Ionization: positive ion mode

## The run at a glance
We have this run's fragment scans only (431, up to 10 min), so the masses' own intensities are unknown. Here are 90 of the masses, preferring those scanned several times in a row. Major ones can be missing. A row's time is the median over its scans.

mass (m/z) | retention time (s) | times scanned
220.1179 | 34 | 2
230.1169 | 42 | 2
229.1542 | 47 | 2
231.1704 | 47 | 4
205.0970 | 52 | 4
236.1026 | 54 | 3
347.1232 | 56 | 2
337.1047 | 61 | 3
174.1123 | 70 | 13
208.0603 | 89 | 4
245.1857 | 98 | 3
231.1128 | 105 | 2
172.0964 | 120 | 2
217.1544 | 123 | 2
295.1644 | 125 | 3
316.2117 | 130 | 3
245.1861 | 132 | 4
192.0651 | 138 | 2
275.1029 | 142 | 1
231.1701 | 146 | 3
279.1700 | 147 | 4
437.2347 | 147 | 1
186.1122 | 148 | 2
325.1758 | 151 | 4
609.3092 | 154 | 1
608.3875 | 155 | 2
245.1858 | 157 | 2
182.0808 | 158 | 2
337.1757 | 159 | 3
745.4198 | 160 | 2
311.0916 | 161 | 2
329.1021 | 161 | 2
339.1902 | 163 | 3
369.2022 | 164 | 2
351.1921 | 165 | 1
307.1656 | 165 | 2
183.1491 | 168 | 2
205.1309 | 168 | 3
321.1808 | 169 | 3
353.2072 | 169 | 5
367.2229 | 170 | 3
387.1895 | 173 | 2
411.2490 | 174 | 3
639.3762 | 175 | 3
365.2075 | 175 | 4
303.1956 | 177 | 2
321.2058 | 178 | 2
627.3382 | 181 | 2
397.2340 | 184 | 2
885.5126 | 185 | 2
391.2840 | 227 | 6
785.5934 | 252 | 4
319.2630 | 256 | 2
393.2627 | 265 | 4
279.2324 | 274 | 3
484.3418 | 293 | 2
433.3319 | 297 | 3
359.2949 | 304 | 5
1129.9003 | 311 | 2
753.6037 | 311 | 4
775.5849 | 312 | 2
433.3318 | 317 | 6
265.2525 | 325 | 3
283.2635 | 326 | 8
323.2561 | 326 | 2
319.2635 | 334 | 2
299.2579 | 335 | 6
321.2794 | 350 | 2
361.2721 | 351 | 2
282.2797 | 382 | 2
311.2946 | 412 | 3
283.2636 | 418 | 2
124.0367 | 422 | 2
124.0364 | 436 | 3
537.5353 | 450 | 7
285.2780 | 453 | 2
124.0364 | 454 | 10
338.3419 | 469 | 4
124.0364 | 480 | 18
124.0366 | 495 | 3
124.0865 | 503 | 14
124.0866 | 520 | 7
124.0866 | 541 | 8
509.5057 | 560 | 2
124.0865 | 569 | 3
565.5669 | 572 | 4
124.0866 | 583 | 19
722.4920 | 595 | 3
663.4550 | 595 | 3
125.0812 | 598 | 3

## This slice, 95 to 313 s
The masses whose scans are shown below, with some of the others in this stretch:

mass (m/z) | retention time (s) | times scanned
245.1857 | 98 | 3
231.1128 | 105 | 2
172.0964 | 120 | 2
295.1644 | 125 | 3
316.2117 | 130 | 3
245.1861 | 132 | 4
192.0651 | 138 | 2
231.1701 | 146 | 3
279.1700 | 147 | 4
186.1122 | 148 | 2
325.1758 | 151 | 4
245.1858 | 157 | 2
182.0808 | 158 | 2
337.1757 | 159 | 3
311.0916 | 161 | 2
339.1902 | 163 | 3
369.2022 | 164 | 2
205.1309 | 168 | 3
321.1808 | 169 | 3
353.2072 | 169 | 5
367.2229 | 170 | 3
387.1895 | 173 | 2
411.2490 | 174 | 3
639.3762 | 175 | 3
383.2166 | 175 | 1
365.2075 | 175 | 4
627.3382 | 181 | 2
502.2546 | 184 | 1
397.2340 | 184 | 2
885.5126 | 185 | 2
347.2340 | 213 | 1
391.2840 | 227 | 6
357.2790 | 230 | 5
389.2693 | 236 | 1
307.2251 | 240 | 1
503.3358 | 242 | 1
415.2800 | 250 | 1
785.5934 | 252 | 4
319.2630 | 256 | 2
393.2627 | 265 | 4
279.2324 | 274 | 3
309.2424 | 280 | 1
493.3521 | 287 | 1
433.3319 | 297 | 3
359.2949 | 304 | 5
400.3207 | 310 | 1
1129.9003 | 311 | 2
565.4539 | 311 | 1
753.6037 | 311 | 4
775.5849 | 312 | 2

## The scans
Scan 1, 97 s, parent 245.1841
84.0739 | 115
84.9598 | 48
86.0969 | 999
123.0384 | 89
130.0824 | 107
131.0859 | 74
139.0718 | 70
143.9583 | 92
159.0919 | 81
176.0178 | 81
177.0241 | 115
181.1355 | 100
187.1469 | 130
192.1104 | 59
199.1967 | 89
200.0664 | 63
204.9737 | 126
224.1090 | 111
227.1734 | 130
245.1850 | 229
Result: Ion C12H25N2O3+, likely [M+H]+ of C12H24N2O3; structure open. Likely class: Carboxylic acids and derivatives. This scan alone may not settle the call.
Ranked candidates for C12H24N2O3 [M+H]+:
Leucylleucine, CC(C)CC(N)C(=O)NC(CC(C)C)C(=O)O, p=14%
H-Leu-Ile-OH, CCC(C)C(NC(=O)C(N)CC(C)C)C(=O)O, p=5%
H-Ile-Leu-OH, CCC(C)C(N)C(=O)NC(CC(C)C)C(=O)O, p=3%
other, p=78%
Peak assignments:
86.0969 C5H12N+
131.0859 C10H11+
245.1850 precursor

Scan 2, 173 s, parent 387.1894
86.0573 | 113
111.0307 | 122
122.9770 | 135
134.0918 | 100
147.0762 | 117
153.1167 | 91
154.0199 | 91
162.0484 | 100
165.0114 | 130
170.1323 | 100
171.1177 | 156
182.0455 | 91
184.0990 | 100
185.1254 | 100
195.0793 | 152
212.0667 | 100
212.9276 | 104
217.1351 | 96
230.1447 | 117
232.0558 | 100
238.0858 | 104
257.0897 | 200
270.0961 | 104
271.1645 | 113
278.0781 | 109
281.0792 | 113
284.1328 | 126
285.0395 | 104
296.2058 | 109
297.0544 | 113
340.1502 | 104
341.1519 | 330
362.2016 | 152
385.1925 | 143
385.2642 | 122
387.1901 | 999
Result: Best ion formula, uncertain: C19H28N2NaO5+. Another ion of the same compound would help confirm this.

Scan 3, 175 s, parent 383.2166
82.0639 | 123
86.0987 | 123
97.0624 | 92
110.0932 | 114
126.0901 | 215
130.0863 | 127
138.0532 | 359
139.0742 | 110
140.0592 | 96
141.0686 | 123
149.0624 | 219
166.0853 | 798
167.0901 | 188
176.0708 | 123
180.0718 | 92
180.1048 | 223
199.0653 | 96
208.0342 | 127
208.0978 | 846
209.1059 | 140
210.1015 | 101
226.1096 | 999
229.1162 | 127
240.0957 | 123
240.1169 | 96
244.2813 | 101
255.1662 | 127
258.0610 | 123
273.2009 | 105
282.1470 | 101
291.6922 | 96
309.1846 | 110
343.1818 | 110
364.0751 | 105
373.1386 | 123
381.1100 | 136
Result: Best ion formula, uncertain: C19H31N2O6+. Another ion of the same compound would help confirm this.

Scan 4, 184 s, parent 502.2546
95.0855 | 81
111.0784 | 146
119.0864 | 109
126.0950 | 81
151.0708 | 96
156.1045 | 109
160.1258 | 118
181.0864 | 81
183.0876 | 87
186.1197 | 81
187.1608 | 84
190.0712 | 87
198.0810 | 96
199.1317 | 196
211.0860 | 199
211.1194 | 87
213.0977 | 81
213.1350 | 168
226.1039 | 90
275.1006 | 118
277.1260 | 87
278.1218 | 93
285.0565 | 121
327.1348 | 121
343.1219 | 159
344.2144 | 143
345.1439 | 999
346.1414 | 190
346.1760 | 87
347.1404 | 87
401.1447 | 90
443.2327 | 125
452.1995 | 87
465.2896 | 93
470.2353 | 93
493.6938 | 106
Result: By mass alone: 119.0864 C9H11+, 95.0855 C7H11+.

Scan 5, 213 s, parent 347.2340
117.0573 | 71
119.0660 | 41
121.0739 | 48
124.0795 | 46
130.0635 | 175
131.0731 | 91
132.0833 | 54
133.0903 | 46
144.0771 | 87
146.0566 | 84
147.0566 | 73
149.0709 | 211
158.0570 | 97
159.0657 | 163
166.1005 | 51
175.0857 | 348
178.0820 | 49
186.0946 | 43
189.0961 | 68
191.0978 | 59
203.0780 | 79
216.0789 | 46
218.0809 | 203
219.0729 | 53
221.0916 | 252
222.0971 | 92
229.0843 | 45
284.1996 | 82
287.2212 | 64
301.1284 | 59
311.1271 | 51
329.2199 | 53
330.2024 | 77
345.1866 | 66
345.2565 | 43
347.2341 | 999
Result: Ion C20H31N2O3+, likely [M+H]+ of C20H30N2O3; structure open.

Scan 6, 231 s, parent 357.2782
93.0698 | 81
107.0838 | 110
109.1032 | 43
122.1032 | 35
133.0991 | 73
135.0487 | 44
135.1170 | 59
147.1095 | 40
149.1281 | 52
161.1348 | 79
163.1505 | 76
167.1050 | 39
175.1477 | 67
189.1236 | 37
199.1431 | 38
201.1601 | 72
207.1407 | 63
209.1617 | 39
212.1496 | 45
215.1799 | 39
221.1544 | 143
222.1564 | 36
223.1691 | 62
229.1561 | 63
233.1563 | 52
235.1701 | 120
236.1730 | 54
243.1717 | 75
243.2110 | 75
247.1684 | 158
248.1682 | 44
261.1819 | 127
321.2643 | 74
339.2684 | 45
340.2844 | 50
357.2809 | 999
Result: Composition C24H37O2+; not identified further.

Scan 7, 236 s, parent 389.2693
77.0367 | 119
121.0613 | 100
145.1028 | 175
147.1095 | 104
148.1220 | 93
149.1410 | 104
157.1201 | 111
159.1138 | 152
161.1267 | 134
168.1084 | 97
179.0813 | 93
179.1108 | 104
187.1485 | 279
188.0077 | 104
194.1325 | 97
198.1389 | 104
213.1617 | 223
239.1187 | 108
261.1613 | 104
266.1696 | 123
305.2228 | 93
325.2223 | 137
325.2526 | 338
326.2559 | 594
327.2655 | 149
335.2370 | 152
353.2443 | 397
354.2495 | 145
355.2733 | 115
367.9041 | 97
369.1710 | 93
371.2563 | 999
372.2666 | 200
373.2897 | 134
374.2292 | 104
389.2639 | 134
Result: Composition C24H37O4+; not identified further.

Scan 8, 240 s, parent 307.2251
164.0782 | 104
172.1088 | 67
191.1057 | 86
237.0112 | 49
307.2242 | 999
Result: Composition C17H32NaO3+; not identified further. Another ion of the same compound would help confirm this.

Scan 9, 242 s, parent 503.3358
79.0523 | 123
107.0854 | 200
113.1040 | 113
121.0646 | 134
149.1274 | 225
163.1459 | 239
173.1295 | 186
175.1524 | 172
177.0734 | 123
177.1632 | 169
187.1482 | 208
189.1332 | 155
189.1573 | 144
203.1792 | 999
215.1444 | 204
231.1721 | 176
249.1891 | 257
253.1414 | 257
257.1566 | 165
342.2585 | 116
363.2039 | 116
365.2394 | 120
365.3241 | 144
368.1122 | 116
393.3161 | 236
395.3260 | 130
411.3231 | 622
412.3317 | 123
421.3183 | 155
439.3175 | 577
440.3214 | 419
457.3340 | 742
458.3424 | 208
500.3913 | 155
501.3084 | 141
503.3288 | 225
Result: Composition C30H47O6+; not identified further.

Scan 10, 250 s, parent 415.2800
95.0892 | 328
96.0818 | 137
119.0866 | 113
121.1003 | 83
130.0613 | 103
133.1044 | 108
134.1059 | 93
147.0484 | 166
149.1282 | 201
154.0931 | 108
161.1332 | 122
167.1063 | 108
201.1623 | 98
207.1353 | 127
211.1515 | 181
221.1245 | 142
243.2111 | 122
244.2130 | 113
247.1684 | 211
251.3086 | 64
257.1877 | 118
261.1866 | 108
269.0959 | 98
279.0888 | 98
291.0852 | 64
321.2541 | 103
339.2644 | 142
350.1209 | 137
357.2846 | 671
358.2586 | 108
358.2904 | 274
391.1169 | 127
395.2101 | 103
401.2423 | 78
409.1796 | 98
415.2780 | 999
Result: By mass alone: 161.1332 C12H17+, 149.1282 C6H17N2O2+, 121.1003 C9H13+, 96.0818 C6H10N+.

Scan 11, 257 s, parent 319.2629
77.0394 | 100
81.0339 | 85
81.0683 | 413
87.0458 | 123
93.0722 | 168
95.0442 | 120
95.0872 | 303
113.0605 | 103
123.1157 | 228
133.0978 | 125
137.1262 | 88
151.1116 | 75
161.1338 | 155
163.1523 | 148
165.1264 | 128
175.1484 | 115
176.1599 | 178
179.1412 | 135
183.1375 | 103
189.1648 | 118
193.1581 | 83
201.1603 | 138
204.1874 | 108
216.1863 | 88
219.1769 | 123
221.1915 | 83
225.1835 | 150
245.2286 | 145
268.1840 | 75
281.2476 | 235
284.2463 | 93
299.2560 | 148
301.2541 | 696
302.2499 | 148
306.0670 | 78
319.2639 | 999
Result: Composition C21H35O2+; not identified further.

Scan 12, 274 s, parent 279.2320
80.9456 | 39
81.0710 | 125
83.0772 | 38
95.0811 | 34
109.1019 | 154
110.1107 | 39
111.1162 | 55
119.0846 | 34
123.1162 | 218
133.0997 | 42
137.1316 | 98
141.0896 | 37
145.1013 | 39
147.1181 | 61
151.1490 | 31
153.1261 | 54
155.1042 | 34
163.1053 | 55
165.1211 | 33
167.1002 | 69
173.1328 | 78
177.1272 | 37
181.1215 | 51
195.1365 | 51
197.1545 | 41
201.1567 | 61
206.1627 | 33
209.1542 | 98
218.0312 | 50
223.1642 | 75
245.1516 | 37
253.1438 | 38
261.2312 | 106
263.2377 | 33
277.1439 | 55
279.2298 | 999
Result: Composition C18H31O2+; not identified further.

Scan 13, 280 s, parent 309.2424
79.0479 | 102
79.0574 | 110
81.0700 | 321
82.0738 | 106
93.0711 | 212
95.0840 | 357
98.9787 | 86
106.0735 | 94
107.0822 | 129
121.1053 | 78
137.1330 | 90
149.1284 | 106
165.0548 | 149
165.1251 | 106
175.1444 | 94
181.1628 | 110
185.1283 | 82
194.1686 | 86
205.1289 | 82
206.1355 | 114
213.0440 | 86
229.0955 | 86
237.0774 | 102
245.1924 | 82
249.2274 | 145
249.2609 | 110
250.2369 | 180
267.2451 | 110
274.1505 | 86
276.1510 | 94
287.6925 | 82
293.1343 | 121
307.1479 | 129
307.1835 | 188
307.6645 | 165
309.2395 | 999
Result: By mass alone: 137.1330 C10H17+, 81.0700 C6H9+.

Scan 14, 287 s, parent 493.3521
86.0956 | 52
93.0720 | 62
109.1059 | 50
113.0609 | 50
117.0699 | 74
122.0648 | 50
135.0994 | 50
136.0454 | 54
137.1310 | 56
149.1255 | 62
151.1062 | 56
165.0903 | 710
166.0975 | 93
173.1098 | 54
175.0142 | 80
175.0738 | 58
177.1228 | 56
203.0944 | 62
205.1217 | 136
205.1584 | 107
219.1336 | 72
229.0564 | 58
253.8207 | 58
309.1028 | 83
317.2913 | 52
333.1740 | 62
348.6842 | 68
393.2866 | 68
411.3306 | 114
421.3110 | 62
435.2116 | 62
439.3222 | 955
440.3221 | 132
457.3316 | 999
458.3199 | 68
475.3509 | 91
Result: Best ion formula, uncertain: C29H49O6+.
Peak assignments:
117.0699 C9H9+
165.0903 C10H13O2+
205.1217 C13H17O2+
205.1584 C14H21O+
421.3110 C29H41O2+
439.3222 C29H43O3+ loss of 3 H2O
457.3316 C29H45O4+ loss of 2 H2O

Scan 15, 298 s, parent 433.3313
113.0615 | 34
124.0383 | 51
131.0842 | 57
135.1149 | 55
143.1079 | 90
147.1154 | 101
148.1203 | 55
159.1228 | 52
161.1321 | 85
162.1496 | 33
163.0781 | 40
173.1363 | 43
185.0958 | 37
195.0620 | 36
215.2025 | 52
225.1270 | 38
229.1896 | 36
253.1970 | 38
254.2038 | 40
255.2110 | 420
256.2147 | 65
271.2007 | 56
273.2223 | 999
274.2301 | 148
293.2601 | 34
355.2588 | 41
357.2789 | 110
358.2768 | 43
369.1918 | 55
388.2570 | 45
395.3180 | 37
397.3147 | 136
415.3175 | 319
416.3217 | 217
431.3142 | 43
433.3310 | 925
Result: Composition C27H45O4+; not identified further. This scan alone may not settle the call.
Ranked candidates for C27H44O4 [M+H]+:
CC1COC(C2(O)OC3CC4C5CCC6CC(O)CCC6(C)C5CCC4(C)C3C2C)C1, p=13%
CC1COC2(OC3CC4C5CCC6CC(O)CCC6(C)C5CCC4(C)C3C2C)C1CO, p=8%
CC1COC2(OC3CC4C5CCC6CC(O)CCC6(C)C5CCC4(C)C3C2C)C(O)C1, p=7%
Barbourgenin, CC1C2C(CC3C4CCC5CC(O)CCC5(C)C4CCC32C)OC12CCC(CO)CO2, p=4%
other, p=68%
Peak assignments:
161.1321 C12H17+
255.2110 C19H27+
273.2223 C19H29O+
274.2301 C19H30O+•
357.2789 C24H37O2+ loss of C3H8O2
415.3175 C27H43O3+ loss of H2O
433.3310 precursor

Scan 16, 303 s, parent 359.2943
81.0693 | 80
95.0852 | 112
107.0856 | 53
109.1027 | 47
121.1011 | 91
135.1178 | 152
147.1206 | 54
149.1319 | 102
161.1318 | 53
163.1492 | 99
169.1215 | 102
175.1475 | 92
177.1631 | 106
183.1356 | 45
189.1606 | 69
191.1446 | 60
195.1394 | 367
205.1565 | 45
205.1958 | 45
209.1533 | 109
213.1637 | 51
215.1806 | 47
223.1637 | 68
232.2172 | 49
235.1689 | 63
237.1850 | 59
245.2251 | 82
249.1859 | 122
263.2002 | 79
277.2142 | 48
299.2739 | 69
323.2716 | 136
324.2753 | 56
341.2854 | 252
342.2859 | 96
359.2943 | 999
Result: Composition C24H39O2+; not identified further. Likely class: Steroids and steroid derivatives.
Peak assignments:
81.0693 C6H9+
95.0852 C7H11+
107.0856 C8H11+
121.1011 C9H13+
135.1178 C10H15+
149.1319 C11H17+
161.1318 C12H17+
169.1215 C10H17O2+
175.1475 C13H19+
177.1631 C13H21+
205.1958 C15H25+
209.1533 C13H21O2+
213.1637 C16H21+
215.1806 C16H23+
232.2172 C17H28+•
235.1689 C15H23O2+
237.1850 C15H25O2+
245.2251 C18H29+
249.1859 C16H25O2+
263.2002 C17H27O2+ loss of C7H12
277.2142 C18H29O2+ loss of C6H10
299.2739 C22H35+ loss of C2H4O2
323.2716 C24H35+ loss of 2 H2O
341.2854 C24H37O+ loss of H2O
359.2943 precursor

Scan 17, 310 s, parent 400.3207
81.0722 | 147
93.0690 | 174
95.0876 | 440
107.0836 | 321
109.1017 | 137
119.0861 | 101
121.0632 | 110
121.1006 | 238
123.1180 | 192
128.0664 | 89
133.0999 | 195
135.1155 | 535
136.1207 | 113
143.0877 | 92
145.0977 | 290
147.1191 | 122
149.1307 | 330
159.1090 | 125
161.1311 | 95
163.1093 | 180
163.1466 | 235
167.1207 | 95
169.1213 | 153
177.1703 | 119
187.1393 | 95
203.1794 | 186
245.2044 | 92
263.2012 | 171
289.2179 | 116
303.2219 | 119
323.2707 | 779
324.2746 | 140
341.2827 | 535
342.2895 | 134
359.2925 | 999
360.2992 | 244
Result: Best ion formula, uncertain: C26H42NO2+. This scan alone may not settle the call.

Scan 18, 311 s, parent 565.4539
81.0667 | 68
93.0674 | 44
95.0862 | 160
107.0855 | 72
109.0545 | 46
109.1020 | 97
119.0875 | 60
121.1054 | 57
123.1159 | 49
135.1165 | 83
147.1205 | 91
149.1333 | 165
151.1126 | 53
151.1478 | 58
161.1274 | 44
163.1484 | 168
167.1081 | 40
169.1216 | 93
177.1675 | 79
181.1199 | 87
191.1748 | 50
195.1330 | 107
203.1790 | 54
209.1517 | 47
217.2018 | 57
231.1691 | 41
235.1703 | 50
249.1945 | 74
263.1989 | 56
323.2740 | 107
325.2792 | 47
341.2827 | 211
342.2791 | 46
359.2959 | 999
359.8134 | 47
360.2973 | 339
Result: By mass alone: 163.1484 C12H19+, 151.1478 C11H19+, 151.1126 C10H15O+, 149.1333 C11H17+, 135.1165 C10H15+, 109.1020 C8H13+, 107.0855 C8H11+, 95.0862 C7H11+.

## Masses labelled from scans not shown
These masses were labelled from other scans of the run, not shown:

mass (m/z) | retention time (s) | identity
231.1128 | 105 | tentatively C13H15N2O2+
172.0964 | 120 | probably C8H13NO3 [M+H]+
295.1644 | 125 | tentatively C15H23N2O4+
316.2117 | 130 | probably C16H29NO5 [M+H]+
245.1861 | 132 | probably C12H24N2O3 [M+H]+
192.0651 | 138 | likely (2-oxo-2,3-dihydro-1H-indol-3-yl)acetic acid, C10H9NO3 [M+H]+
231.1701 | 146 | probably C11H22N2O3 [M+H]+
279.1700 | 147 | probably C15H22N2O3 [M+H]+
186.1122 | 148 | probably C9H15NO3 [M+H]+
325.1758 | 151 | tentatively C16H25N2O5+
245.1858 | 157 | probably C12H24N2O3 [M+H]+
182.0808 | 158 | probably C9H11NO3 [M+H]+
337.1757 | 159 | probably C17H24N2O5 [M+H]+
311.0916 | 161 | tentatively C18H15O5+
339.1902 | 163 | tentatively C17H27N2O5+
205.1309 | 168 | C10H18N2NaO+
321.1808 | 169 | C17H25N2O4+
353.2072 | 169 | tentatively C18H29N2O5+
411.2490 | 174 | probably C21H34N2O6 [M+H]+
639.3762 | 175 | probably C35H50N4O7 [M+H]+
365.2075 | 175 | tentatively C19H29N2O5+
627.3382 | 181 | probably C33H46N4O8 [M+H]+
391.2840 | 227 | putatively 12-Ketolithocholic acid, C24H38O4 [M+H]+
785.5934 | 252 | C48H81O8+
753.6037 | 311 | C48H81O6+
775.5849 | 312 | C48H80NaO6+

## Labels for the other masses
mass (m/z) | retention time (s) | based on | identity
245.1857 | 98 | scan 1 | probably C12H24N2O3 [M+H]+
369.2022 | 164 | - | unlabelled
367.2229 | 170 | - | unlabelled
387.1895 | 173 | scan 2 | tentatively C19H28N2NaO5+
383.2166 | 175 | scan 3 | tentatively C19H31N2O6+
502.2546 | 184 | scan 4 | unlabelled
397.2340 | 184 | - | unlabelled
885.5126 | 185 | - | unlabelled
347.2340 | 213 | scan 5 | probably C20H30N2O3 [M+H]+
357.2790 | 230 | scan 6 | probably C24H37O2+
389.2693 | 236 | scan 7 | probably C24H37O4+
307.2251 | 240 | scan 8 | probably C17H32NaO3+
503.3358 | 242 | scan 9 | probably C30H47O6+
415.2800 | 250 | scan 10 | unlabelled
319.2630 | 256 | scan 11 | probably C21H35O2+
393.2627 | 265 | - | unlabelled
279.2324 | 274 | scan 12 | probably C18H31O2+
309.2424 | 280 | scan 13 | unlabelled
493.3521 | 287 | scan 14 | tentatively C29H49O6+
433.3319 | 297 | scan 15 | probably C27H45O4+
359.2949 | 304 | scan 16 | C24H39O2+
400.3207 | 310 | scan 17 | tentatively C26H42NO2+
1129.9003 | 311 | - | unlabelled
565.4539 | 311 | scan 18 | unlabelled